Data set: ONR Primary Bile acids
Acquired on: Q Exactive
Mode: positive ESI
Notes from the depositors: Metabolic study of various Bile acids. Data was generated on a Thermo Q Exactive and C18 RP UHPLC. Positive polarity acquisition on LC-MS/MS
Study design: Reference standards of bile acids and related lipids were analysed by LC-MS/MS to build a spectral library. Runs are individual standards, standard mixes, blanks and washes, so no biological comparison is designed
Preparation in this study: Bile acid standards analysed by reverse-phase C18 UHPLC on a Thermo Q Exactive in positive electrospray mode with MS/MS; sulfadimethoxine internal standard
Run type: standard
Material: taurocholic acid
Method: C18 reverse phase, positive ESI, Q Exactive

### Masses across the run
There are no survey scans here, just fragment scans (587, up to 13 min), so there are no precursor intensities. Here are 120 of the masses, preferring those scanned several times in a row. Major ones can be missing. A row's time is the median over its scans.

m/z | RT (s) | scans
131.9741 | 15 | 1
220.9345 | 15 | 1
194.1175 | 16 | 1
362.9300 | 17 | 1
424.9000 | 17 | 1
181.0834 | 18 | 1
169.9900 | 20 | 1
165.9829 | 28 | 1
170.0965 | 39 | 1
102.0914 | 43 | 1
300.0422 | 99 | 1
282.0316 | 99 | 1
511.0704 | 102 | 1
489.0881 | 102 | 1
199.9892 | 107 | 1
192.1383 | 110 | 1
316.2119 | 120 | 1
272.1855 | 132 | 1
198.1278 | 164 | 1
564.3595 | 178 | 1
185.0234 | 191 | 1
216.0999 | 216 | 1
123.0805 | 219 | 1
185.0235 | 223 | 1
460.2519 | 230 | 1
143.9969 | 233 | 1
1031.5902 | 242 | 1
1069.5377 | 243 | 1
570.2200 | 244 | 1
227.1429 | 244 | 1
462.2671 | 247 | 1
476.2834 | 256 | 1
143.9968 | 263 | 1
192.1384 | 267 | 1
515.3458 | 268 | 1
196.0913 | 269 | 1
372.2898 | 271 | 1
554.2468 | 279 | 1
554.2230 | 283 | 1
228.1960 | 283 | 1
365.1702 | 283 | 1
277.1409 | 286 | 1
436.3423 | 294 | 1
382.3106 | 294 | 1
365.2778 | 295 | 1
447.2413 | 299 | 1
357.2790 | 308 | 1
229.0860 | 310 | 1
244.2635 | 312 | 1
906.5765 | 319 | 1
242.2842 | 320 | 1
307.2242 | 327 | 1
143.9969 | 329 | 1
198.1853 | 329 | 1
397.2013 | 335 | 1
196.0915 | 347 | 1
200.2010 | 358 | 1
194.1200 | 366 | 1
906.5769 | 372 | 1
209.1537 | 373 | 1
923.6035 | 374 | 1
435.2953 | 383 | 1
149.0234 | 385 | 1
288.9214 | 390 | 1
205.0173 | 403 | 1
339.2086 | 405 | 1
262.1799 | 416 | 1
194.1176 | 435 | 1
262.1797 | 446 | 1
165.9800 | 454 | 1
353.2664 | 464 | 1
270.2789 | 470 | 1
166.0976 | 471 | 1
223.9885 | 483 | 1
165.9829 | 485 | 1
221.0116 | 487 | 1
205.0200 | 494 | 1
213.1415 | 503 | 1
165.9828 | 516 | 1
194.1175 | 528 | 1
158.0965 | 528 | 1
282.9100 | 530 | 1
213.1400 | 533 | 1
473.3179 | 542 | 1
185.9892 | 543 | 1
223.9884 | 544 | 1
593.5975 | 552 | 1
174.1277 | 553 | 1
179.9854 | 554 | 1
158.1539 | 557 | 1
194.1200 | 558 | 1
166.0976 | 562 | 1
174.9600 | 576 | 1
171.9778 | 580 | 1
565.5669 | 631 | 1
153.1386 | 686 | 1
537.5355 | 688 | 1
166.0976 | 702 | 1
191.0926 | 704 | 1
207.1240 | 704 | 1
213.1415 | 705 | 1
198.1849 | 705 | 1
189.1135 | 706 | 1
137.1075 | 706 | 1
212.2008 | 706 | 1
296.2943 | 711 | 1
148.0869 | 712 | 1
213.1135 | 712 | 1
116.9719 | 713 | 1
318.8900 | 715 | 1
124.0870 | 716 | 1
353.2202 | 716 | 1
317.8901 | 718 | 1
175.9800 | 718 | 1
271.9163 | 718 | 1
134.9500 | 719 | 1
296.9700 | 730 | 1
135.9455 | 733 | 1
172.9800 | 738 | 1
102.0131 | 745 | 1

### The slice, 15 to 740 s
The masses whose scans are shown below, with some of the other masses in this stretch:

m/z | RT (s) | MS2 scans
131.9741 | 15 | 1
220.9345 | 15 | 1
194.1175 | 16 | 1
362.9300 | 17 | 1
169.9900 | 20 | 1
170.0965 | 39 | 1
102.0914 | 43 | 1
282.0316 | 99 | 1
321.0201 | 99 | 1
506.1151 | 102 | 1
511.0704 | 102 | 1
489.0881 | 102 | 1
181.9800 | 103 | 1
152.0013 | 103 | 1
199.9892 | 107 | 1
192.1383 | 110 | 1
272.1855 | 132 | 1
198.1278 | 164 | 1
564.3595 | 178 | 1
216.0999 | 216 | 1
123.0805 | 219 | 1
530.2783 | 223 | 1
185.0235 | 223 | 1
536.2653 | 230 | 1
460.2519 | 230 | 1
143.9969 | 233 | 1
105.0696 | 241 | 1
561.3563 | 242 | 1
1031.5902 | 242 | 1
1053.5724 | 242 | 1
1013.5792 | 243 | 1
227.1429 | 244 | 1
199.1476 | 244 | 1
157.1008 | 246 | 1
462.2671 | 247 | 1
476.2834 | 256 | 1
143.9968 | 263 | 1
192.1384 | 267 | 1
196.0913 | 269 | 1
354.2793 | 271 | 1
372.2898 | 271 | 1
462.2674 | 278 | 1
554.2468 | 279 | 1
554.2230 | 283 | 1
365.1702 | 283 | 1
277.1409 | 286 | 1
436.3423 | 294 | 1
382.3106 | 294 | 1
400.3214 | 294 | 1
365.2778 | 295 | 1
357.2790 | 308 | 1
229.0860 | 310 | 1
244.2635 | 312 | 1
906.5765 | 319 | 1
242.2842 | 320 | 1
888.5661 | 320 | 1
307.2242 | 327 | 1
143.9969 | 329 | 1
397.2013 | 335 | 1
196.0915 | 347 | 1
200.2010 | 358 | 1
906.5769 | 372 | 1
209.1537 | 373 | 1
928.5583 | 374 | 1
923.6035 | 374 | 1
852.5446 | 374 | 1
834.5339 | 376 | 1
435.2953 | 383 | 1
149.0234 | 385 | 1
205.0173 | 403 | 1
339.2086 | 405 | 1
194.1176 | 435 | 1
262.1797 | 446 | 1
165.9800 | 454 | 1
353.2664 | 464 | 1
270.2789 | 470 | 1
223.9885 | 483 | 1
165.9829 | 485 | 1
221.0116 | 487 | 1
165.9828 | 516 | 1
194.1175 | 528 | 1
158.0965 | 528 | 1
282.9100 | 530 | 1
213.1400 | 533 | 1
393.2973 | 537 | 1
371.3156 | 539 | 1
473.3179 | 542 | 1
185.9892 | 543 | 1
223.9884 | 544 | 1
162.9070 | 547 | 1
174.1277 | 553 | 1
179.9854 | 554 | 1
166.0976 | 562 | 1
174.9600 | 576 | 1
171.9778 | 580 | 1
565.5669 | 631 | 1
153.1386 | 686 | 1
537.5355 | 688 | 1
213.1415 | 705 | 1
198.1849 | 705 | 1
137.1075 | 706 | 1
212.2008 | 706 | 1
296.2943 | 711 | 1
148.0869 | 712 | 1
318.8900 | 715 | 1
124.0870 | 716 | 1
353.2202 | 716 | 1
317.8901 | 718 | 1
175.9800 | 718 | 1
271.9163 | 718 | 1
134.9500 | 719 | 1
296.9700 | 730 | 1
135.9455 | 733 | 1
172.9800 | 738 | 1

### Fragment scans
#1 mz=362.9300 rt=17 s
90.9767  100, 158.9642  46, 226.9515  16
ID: Reads as salt cluster ion. Confidence 0.97.

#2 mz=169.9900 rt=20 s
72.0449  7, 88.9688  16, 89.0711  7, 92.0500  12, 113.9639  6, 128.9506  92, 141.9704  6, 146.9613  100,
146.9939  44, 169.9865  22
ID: Reads as inorganic or metal-containing ion. Confidence 0.80.

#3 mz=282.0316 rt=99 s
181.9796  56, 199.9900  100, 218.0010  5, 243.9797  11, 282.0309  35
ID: Precursor ion composition C16H9ClNO2+; no structure assigned.
Peaks:
  218.0010 = C11H5ClNO2+ (loss of C5H4)
  282.0309 = C16H9ClNO2+ (precursor)

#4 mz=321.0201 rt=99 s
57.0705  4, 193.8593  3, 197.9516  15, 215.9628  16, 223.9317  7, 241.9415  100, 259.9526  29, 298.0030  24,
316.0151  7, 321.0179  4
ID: Reads as inorganic or metal-containing ion. Confidence 0.65.

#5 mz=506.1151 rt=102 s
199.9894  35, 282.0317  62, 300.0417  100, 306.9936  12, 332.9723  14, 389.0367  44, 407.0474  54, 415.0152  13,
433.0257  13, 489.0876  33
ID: Candidate ion formulas, none certain: C23H25ClN3O6S+ 0.08. Losses from the precursor: NH3 to 489.0876.

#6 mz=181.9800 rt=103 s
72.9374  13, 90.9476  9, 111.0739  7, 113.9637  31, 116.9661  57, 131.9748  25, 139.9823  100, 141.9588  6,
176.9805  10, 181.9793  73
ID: Reads as inorganic or metal-containing ion. Confidence 0.65.

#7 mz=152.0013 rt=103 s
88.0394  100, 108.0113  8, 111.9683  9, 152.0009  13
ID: The ion is C3H6NO4S+. Another ion of the same compound would help confirm this. Confidence 0.92.
Peaks:
  88.0394 = C3H6NO2+ (loss of O2S)
  108.0113 = C2H6NO2S+ (loss of CO2)
  152.0009 = C3H6NO4S+ (precursor)

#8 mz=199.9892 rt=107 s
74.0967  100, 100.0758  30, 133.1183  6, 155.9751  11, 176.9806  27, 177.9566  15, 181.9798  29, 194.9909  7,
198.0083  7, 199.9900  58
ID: Losses from the precursor: H2O to 181.9798.

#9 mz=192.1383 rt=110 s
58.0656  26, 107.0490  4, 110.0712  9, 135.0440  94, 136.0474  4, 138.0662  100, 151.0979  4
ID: Tentative composition C12H18NO+. This spectrum alone may not be enough to confirm it. Some main peaks are unassigned, so the spectrum may be mixed.

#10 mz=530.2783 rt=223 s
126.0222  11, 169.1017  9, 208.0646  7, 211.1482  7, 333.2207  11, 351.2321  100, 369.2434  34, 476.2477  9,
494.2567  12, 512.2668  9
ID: C26H44NO8S+; most likely C26H43NO8S as [M+H]+. No structure assigned. Confidence 0.92.
Peaks:
  126.0222 = C2H8NO3S+
  169.1017 = C13H13+
  208.0646 = C7H14NO4S+
  211.1482 = C16H19+
  333.2207 = C24H29O+
  351.2321 = C24H31O2+
  369.2434 = C24H33O3+
  476.2477 = C26H38NO5S+ (loss of 3 H2O)
  494.2567 = C26H40NO6S+ (loss of 2 H2O)
  512.2668 = C26H42NO7S+ (loss of H2O)

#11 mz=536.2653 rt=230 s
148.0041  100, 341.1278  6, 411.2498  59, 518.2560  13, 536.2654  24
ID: [M+Na]+ of C26H43NO7S; a weak lead is CC(CCC(=O)NCCS(=O)(=O)O)C1CCC2C3C(O)CC4CC(=O)CCC4(C)C3CC(O)C12C or something close to it. Confidence 0.53. Likely class: Steroids and steroid derivatives.
Candidates for C26H43NO7S [M+Na]+, with the chance of each:
  CC(CCC(=O)NCCS(=O)(=O)O)C1CCC2C3C(O)CC4CC(=O)CCC4(C)C3CC(O)C12C, p=38%
  7-oxo-taurodeoxycholate, CC(CCC(=O)NCCS(=O)(=O)O)C1CCC2C3C(=O)CC4CC(O)CCC4(C)C3CC(O)C12C, p=24%
  CC(CCC(=O)NCCS(=O)(=O)O)C1CCC2C3C(O)CC4CC(O)CCC4(C)C3CC(=O)C12C, p=7%
  something else, p=31%
Peaks:
  148.0041 = C2H7NNaO3S+
  411.2498 = C24H36NaO4+
  518.2560 = C26H41NNaO6S+ (loss of H2O)
  536.2654 = C26H43NNaO7S+ (precursor)

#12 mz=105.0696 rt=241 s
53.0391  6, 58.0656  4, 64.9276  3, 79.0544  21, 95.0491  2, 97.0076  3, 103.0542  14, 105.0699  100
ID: The ion is C8H9+. Confidence 1.00.
Peaks:
  53.0391 = C4H5+ (loss of C4H4)
  79.0544 = C6H7+ (loss of C2H2)
  105.0699 = C8H9+ (precursor)

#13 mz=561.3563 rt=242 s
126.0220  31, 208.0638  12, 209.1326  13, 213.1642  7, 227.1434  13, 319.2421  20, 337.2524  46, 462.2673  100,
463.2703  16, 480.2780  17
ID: C28H53N2O7S+; most likely C28H49NO7S as [M+NH4]+. No structure assigned. Confidence 0.75.
Peaks:
  126.0220 = C2H8NO3S+
  208.0638 = C7H14NO4S+
  213.1642 = C16H21+
  227.1434 = C16H19O+
  319.2421 = C16H35N2O2S+
  337.2524 = C16H37N2O3S+
  462.2673 = C26H40NO4S+
  480.2780 = C26H42NO5S+

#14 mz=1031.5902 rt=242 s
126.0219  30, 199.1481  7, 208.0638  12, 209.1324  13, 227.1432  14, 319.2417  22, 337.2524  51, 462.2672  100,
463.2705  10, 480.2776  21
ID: The ion is C52H91N2O14S2+. Confidence 1.00. Likely class: Steroids and steroid derivatives.
Peaks:
  126.0219 = C2H8NO3S+
  199.1481 = C15H19+
  208.0638 = C7H14NO4S+
  227.1432 = C16H19O+
  462.2672 = C26H40NO4S+
  480.2776 = C26H42NO5S+

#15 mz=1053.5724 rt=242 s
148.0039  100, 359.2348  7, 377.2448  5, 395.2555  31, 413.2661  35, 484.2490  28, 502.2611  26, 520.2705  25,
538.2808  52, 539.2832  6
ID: The ion is C52H90N2NaO14S2+. Confidence 1.00. Likely class: Steroids and steroid derivatives.

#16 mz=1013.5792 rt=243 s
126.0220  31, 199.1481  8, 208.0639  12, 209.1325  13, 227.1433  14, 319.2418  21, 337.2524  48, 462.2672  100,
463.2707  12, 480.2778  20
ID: The ion is C52H89N2O13S2+. Another ion of the same compound would help confirm this. Confidence 0.97.
Peaks:
  126.0220 = C2H8NO3S+
  199.1481 = C15H19+
  208.0639 = C7H14NO4S+
  227.1433 = C16H19O+
  462.2672 = C26H40NO4S+
  480.2778 = C26H42NO5S+

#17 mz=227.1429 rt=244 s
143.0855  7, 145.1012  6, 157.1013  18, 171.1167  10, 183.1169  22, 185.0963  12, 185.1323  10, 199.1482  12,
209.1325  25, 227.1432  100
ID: The ion is C16H19O+. Confidence 1.00.
Peaks:
  143.0855 = C11H11+ (loss of C5H8O)
  145.1012 = C11H13+ (loss of C5H6O)
  157.1013 = C12H13+ (loss of C4H6O)
  171.1167 = C13H15+ (loss of C3H4O)
  183.1169 = C14H15+ (loss of C2H4O)
  185.0963 = C13H13O+ (loss of C3H6)
  185.1323 = C14H17+ (loss of C2H2O)
  199.1482 = C15H19+ (loss of CO)
  209.1325 = C16H17+ (loss of H2O)
  227.1432 = C16H19O+ (precursor)

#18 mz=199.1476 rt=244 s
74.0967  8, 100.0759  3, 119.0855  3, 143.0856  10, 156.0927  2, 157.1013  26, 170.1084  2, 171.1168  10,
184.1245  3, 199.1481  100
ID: The ion is C15H19+. Confidence 1.00.
Peaks:
  119.0855 = C9H11+ (loss of C6H8)
  143.0856 = C11H11+ (loss of C4H8)
  157.1013 = C12H13+ (loss of C3H6)
  171.1168 = C13H15+ (loss of C2H4)
  184.1245 = C14H16+•
  199.1481 = C15H19+ (precursor)

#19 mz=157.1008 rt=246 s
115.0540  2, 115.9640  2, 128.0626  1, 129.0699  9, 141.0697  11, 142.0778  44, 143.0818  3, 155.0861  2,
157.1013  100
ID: The ion is C12H13+. Confidence 1.00.
Peaks:
  115.0540 = C9H7+ (loss of C3H6)
  129.0699 = C10H9+ (loss of C2H4)
  141.0697 = C11H9+ (loss of CH4)
  142.0778 = C11H10+•
  157.1013 = C12H13+ (precursor)

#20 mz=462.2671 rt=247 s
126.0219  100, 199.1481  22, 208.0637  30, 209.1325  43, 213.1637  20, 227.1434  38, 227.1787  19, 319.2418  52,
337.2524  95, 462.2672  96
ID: Tentative composition C26H40NO4S+. Confidence 0.64.
Peaks:
  126.0219 = C2H8NO3S+
  199.1481 = C15H19+
  208.0637 = C7H14NO4S+
  209.1325 = C16H17+
  213.1637 = C16H21+
  227.1434 = C16H19O+
  227.1787 = C17H23+
  319.2418 = C24H31+
  337.2524 = C24H33O+
  462.2672 = C26H40NO4S+ (precursor)

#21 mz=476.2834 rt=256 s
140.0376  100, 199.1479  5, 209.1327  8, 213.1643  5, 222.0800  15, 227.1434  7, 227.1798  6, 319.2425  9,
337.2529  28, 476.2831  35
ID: Level 3: related to the [M+H-H2O]+ ion of a known compound, CC(CCC(=O)N(C)CCS(=O)(=O)O)C1CCC2C3CCC4CC(O)CCC4(C)C3CCC12C, with -H4 (-4.0313 Da). Ion formula C27H42NO4S+. The formula is firmer than the structure.
Peaks:
  140.0376 = C3H10NO3S+
  199.1479 = C15H19+
  209.1327 = C16H17+
  213.1643 = C16H21+
  222.0800 = C8H16NO4S+
  227.1798 = C17H23+
  319.2425 = C24H31+
  337.2529 = C24H33O+
  476.2831 = C27H42NO4S+ (precursor)

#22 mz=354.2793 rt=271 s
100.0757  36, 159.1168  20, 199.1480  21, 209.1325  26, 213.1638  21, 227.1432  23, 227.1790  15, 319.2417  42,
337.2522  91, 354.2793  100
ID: The ion is C24H36NO+. Confidence 0.92. Likely class: Steroids and steroid derivatives.
Peaks:
  100.0757 = C5H10NO+
  159.1168 = C12H15+
  199.1480 = C15H19+
  209.1325 = C16H17+
  213.1638 = C16H21+
  227.1432 = C16H19O+
  227.1790 = C17H23+
  319.2417 = C24H31+ (loss of H2O + NH3)
  337.2522 = C24H33O+ (loss of NH3)
  354.2793 = C24H36NO+ (precursor)

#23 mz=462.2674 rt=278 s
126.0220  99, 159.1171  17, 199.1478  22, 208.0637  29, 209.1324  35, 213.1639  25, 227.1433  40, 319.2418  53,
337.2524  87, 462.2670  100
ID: Tentative composition C26H40NO4S+. Confidence 0.64.
Peaks:
  126.0220 = C2H8NO3S+
  159.1171 = C12H15+
  199.1478 = C15H19+
  208.0637 = C7H14NO4S+
  209.1324 = C16H17+
  213.1639 = C16H21+
  227.1433 = C16H19O+
  319.2418 = C24H31+
  337.2524 = C24H33O+
  462.2670 = C26H40NO4S+ (precursor)

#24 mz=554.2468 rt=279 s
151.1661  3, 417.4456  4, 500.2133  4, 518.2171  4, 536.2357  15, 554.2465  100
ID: Candidate ion formulas, none certain: C34H37NO4P+ 0.69. Top candidate: [M+H]+ of C34H36NO4P. Losses from the precursor: H2O to 536.2357.

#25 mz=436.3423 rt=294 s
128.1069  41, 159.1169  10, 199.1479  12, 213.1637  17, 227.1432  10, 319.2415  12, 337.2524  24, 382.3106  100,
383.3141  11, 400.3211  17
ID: C26H46NO4+; most likely C26H45NO4 as [M+H]+. No structure assigned. Confidence 0.96. Likely class: Steroids and steroid derivatives.
Peaks:
  128.1069 = C7H14NO+
  159.1169 = C12H15+
  199.1479 = C15H19+
  213.1637 = C16H21+
  227.1432 = C16H19O+
  319.2415 = C24H31+
  337.2524 = C24H33O+
  382.3106 = C26H40NO+ (loss of 3 H2O)
  400.3211 = C26H42NO2+ (loss of 2 H2O)

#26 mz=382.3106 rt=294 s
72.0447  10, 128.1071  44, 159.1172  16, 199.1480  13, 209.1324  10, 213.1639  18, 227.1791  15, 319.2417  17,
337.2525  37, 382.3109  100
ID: The ion is C26H40NO+. Confidence 0.99. Likely class: Steroids and steroid derivatives.
Peaks:
  72.0447 = C3H6NO+
  128.1071 = C7H14NO+
  159.1172 = C12H15+
  199.1480 = C15H19+
  209.1324 = C16H17+
  213.1639 = C16H21+
  227.1791 = C17H23+
  319.2417 = C24H31+
  337.2525 = C24H33O+ (loss of C2H7N)
  382.3109 = C26H40NO+ (precursor)

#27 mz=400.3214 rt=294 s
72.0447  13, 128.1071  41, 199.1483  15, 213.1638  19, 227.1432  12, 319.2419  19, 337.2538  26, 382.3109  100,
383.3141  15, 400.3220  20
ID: Elutes with scan 25, and together they fit one molecule, C26H45NO4, as [M+H]+ there and [M+H-2H2O]+ here. That would make the ion C26H42NO2+.
Peaks:
  72.0447 = C3H6NO+
  128.1071 = C7H14NO+
  199.1483 = C15H19+
  213.1638 = C16H21+
  227.1432 = C16H19O+
  319.2419 = C24H31+
  337.2538 = C24H33O+
  382.3109 = C26H40NO+ (loss of H2O)
  400.3220 = C26H42NO2+ (precursor)

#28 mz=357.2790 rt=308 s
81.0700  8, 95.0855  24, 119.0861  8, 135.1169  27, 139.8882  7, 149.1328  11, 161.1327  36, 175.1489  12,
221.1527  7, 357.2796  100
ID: The ion is C24H37O2+. Confidence 0.98.
Peaks:
  81.0700 = C6H9+
  95.0855 = C7H11+
  119.0861 = C9H11+
  135.1169 = C10H15+
  149.1328 = C11H17+
  161.1327 = C12H17+
  175.1489 = C13H19+
  357.2796 = C24H37O2+ (precursor)

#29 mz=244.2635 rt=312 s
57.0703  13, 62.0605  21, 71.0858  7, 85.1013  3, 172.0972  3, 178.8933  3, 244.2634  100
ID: C15H34NO+; most likely C15H33NO as [M+H]+. No structure assigned. Confidence 0.98.
Candidates for C15H33NO [M+H]+, with the chance of each:
  2-(tridecan-2-ylamino)ethanol, CCCCCCCCCCCC(C)NCCO, p=16%
  something else, p=84%
Peaks:
  57.0703 = C4H9+
  62.0605 = C2H8NO+
  71.0858 = C5H11+
  85.1013 = C6H13+
  244.2634 = C15H34NO+ (precursor)

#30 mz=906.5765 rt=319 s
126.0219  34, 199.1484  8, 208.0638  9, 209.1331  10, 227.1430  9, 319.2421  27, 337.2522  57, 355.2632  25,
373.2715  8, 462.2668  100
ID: [M+H]+ of C50H83NO11S; a weak lead is CC(CCC(=O)OC1CCC2(C)C(C1)CC(O)C1C2CC(O)C2(C)C(C(C)CCC(=O)NCCS(=O)(=O)O)CCC12)C1CCC2C3C(O)CC4CC(O)CCC4(C)C3CC(O)C12C or something close to it. Confidence 0.52. Likely class: Steroids and steroid derivatives.
Candidates for C50H83NO11S [M+H]+, with the chance of each:
  CC(CCC(=O)OC1CCC2(C)C(C1)CC(O)C1C2CC(O)C2(C)C(C(C)CCC(=O)NCCS(=O)(=O)O)CCC12)C1CCC2C3C(O)CC4CC(O)CCC4(C)C3CC(O)C12C, p=29%
  CC(CCC(=O)NCCS(=O)(=O)OC1CCC2(C)C(C1)CC(O)C1C2CC(O)C2(C)C(C(C)CCC(=O)O)CCC12)C1CCC2C3C(O)CC4CC(O)CCC4(C)C3CC(O)C12C, p=6%
  something else, p=65%
Peaks:
  126.0219 = C2H8NO3S+
  199.1484 = C15H19+
  208.0638 = C7H14NO4S+
  209.1331 = C16H17+
  227.1430 = C16H19O+
  319.2421 = C24H31+
  337.2522 = C24H33O+
  355.2632 = C24H35O2+
  462.2668 = C26H40NO4S+

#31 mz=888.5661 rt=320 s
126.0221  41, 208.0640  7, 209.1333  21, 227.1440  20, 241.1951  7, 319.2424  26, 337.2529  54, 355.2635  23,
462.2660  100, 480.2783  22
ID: Elutes with scan 30, and the two masses fit one molecule, C50H83NO11S, as [M+H]+ there and [M+H-H2O]+ here. That would make the ion C50H82NO10S+.
Peaks:
  126.0221 = C2H8NO3S+
  208.0640 = C7H14NO4S+
  209.1333 = C16H17+
  227.1440 = C16H19O+
  241.1951 = C18H25+
  319.2424 = C24H31+
  337.2529 = C24H33O+
  355.2635 = C24H35O2+
  462.2660 = C26H40NO4S+
  480.2783 = C26H42NO5S+

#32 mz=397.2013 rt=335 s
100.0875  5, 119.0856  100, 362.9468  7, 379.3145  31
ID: Tentative composition C24H29O5+. Confidence 0.62.
Peaks:
  119.0856 = C9H11+

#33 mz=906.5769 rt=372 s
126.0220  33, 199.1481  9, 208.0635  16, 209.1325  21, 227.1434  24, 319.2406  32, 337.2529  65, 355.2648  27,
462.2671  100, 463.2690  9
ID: [M+H]+ of C50H83NO11S; a weak lead is CC(CCC(=O)OC1CCC2(C)C(C1)CC(O)C1C2CC(O)C2(C)C(C(C)CCC(=O)NCCS(=O)(=O)O)CCC12)C1CCC2C3C(O)CC4CC(O)CCC4(C)C3CC(O)C12C or something close to it. Confidence 0.52.
Candidates for C50H83NO11S [M+H]+, with the chance of each:
  CC(CCC(=O)OC1CCC2(C)C(C1)CC(O)C1C2CC(O)C2(C)C(C(C)CCC(=O)NCCS(=O)(=O)O)CCC12)C1CCC2C3C(O)CC4CC(O)CCC4(C)C3CC(O)C12C, p=29%
  CC(CCC(=O)NCCS(=O)(=O)OC1CCC2(C)C(C1)CC(O)C1C2CC(O)C2(C)C(C(C)CCC(=O)O)CCC12)C1CCC2C3C(O)CC4CC(O)CCC4(C)C3CC(O)C12C, p=6%
  something else, p=65%
Peaks:
  126.0220 = C2H8NO3S+
  199.1481 = C15H19+
  208.0635 = C7H14NO4S+
  209.1325 = C16H17+
  227.1434 = C16H19O+
  337.2529 = C24H33O+
  462.2671 = C26H40NO4S+

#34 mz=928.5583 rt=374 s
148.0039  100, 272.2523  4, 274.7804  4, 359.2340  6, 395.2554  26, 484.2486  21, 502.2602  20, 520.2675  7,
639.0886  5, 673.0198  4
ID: Elutes with scan 33, and the two masses fit one molecule, C50H83NO11S, as [M+H]+ there and [M+Na]+ here. So this ion is probably C50H83NNaO11S+.
Peaks:
  359.2340 = C24H32NaO+
  395.2554 = C24H36NaO3+
  520.2675 = C29H39NNaO6+

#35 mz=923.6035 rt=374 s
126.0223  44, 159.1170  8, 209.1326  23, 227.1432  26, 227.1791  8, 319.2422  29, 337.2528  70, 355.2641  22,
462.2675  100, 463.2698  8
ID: Elutes with scan 33, and the two masses fit one molecule, C50H83NO11S, as [M+H]+ there and [M+NH4]+ here. So this ion is probably C50H87N2O11S+.
Peaks:
  126.0223 = C2H8NO3S+
  159.1170 = C12H15+
  227.1432 = C16H19O+
  227.1791 = C17H23+
  355.2641 = C24H35O2+
  462.2675 = C26H40NO4S+

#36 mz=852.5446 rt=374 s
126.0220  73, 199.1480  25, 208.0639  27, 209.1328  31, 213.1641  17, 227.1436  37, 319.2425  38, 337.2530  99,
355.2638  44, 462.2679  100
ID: No annotation.

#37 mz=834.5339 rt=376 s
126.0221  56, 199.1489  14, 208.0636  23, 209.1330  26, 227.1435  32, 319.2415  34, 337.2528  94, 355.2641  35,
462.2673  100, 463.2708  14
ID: No confident match or formula.

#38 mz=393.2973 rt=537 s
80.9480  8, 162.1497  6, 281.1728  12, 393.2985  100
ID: Tentative composition C22H42NaO4+.

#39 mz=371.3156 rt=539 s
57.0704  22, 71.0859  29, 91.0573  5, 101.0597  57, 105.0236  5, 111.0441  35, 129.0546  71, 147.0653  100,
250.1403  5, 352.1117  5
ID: Neutral formula C22H42O4 ([M+H]+); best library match Di(2-ethylhexyl) adipate, SMILES CCCCC(CC)COC(=O)CCCCC(=O)OCC(CC)CCCC. Class: Lipids and lipid-like molecules / Fatty Acyls.
Peaks:
  57.0704 = C4H9+
  71.0859 = C5H11+
  101.0597 = C5H9O2+
  111.0441 = C6H7O2+
  129.0546 = C6H9O3+
  147.0653 = C6H11O4+

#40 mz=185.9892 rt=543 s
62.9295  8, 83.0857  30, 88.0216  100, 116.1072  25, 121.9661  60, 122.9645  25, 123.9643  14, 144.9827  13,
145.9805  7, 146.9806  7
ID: Reads as inorganic or metal-containing ion. Confidence 0.80.

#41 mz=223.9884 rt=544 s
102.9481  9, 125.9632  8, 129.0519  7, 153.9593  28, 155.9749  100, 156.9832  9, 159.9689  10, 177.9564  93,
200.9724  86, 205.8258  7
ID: Reads as inorganic or metal-containing ion. Confidence 0.80.

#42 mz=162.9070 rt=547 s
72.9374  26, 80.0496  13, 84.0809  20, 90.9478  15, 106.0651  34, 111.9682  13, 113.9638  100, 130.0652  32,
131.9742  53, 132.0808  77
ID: Reads as inorganic or metal-containing ion. Confidence 0.80.

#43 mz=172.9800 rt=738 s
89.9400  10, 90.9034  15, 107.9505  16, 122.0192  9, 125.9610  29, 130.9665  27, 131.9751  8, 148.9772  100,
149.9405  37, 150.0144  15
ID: Reads as inorganic or metal-containing ion. Confidence 0.80.

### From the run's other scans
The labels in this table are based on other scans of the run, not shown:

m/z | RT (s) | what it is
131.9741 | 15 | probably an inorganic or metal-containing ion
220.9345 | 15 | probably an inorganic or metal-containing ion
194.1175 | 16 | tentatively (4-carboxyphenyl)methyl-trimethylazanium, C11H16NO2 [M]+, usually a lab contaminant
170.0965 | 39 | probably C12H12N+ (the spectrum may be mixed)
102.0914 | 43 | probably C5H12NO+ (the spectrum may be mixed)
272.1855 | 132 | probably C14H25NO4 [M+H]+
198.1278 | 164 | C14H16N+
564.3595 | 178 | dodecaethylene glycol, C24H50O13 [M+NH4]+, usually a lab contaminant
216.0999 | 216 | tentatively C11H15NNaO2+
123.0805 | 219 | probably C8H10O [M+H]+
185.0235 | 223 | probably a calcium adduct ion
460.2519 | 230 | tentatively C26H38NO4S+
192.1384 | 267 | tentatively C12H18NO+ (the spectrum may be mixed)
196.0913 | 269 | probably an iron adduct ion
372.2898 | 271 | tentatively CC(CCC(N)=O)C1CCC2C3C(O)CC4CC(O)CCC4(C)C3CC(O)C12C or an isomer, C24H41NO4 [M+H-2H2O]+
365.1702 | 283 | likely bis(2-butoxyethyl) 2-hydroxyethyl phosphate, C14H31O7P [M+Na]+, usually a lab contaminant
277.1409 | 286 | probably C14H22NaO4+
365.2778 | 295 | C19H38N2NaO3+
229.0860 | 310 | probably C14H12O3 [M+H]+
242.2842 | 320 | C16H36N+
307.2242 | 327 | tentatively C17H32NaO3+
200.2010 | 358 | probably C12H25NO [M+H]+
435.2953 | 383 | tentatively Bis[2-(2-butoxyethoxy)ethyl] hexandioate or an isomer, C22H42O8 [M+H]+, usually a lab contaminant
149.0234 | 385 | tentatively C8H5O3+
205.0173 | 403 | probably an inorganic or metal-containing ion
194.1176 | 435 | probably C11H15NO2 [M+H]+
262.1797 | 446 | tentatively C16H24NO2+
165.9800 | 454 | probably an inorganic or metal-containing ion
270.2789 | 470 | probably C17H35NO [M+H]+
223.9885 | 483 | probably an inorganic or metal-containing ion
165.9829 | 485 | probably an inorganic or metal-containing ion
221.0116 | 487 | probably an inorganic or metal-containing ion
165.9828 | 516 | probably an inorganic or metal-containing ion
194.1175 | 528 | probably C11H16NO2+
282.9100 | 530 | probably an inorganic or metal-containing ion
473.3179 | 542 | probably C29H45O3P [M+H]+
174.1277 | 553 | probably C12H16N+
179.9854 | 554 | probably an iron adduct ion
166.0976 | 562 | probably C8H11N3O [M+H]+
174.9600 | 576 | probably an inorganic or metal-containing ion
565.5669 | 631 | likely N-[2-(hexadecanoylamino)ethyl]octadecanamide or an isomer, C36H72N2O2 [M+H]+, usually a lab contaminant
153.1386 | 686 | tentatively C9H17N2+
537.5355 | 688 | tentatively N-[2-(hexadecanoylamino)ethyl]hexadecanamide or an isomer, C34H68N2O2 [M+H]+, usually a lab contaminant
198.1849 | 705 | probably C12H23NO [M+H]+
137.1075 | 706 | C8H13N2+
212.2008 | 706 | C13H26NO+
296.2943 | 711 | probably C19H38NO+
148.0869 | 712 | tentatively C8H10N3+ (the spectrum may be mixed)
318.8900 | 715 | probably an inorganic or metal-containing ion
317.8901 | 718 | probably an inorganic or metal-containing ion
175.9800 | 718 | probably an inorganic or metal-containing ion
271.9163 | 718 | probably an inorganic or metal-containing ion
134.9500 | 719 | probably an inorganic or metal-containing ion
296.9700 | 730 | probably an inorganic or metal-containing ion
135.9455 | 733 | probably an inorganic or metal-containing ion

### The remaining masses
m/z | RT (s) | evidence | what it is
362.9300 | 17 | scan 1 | probably a salt cluster ion
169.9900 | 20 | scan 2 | probably an inorganic or metal-containing ion
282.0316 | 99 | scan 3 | C16H9ClNO2+
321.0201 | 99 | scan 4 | probably an inorganic or metal-containing ion
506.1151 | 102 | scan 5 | unknown
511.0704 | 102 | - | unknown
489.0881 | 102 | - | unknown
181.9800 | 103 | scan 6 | probably an inorganic or metal-containing ion
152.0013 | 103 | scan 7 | probably C3H6NO4S+
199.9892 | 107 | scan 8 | unknown
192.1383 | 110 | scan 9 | tentatively C12H18NO+ (the spectrum may be mixed)
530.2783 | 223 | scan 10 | probably C26H43NO8S [M+H]+
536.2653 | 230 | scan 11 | tentatively CC(CCC(=O)NCCS(=O)(=O)O)C1CCC2C3C(O)CC4CC(=O)CCC4(C)C3CC(O)C12C or an isomer, C26H43NO7S [M+Na]+
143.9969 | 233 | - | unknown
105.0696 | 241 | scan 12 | C8H9+
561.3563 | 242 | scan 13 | probably C28H49NO7S [M+NH4]+
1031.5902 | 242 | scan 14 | C52H91N2O14S2+
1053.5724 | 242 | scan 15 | C52H90N2NaO14S2+
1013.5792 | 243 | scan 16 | probably C52H89N2O13S2+
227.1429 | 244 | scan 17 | C16H19O+
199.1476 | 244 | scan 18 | C15H19+
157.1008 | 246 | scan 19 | C12H13+
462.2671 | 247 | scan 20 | tentatively C26H40NO4S+
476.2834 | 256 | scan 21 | C27H42NO4S+
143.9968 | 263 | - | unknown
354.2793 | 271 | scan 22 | C24H36NO+
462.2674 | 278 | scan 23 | tentatively C26H40NO4S+
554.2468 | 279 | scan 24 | unknown
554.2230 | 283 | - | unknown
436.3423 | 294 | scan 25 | probably C26H45NO4 [M+H]+
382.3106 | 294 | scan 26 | C26H40NO+
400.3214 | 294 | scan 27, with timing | probably [M+H-2H2O]+ of the molecule that gives 436.3423 (C26H45NO4)
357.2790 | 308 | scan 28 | C24H37O2+
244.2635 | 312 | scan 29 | probably C15H33NO [M+H]+
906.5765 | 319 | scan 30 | tentatively CC(CCC(=O)OC1CCC2(C)C(C1)CC(O)C1C2CC(O)C2(C)C(C(C)CCC(=O)NCCS(=O)(=O)O)CCC12)C1CCC2C3C(O)CC4CC(O)CCC4(C)C3CC(O)C12C or an isomer, C50H83NO11S [M+H]+
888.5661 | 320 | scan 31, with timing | probably [M+H-H2O]+ of the molecule that gives 906.5765 (C50H83NO11S)
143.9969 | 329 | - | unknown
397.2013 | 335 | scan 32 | tentatively C24H29O5+
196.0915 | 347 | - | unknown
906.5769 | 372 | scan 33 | tentatively CC(CCC(=O)OC1CCC2(C)C(C1)CC(O)C1C2CC(O)C2(C)C(C(C)CCC(=O)NCCS(=O)(=O)O)CCC12)C1CCC2C3C(O)CC4CC(O)CCC4(C)C3CC(O)C12C or an isomer, C50H83NO11S [M+H]+
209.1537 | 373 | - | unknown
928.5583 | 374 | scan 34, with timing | probably [M+Na]+ of the molecule that gives 906.5769 (C50H83NO11S)
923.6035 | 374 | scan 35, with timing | probably [M+NH4]+ of the molecule that gives 906.5769 (C50H83NO11S)
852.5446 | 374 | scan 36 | unknown
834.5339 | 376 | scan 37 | unknown
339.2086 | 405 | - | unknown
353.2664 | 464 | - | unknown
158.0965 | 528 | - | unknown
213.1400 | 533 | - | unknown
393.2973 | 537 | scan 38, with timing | probably [M+Na]+ of the molecule that gives 371.3156 (putatively Di(2-ethylhexyl) adipate), usually a lab contaminant
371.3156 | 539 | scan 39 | putatively Di(2-ethylhexyl) adipate, C22H42O4 [M+H]+, usually a lab contaminant
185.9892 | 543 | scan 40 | probably an inorganic or metal-containing ion
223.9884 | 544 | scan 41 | probably an inorganic or metal-containing ion
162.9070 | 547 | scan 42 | probably an inorganic or metal-containing ion
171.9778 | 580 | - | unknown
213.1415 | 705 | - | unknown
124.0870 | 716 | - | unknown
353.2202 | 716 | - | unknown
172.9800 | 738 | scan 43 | probably an inorganic or metal-containing ion

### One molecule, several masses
- At 294 s, 2 masses probably come from one molecule, C26H45NO4: 436.3423 [M+H]+ and 400.3214 [M+H-2H2O]+.
- At 319 s, 2 masses probably come from one molecule, tentatively CC(CCC(=O)OC1CCC2(C)C(C1)CC(O)C1C2CC(O)C2(C)C(C(C)CCC(=O)NCCS(=O)(=O)O)CCC12)C1CCC2C3C(O)CC4CC(O)CCC4(C)C3CC(O)C12C or an isomer (C50H83NO11S): 906.5765 [M+H]+ and 888.5661 [M+H-H2O]+.
- At 372 s, 3 masses probably come from one molecule, tentatively CC(CCC(=O)OC1CCC2(C)C(C1)CC(O)C1C2CC(O)C2(C)C(C(C)CCC(=O)NCCS(=O)(=O)O)CCC12)C1CCC2C3C(O)CC4CC(O)CCC4(C)C3CC(O)C12C or an isomer (C50H83NO11S): 906.5769 [M+H]+, 928.5583 [M+Na]+ and 923.6035 [M+NH4]+.
- At 539 s, 2 masses probably come from one molecule, putatively Di(2-ethylhexyl) adipate (C22H42O4), usually a lab contaminant: 371.3156 [M+H]+ and 393.2973 [M+Na]+.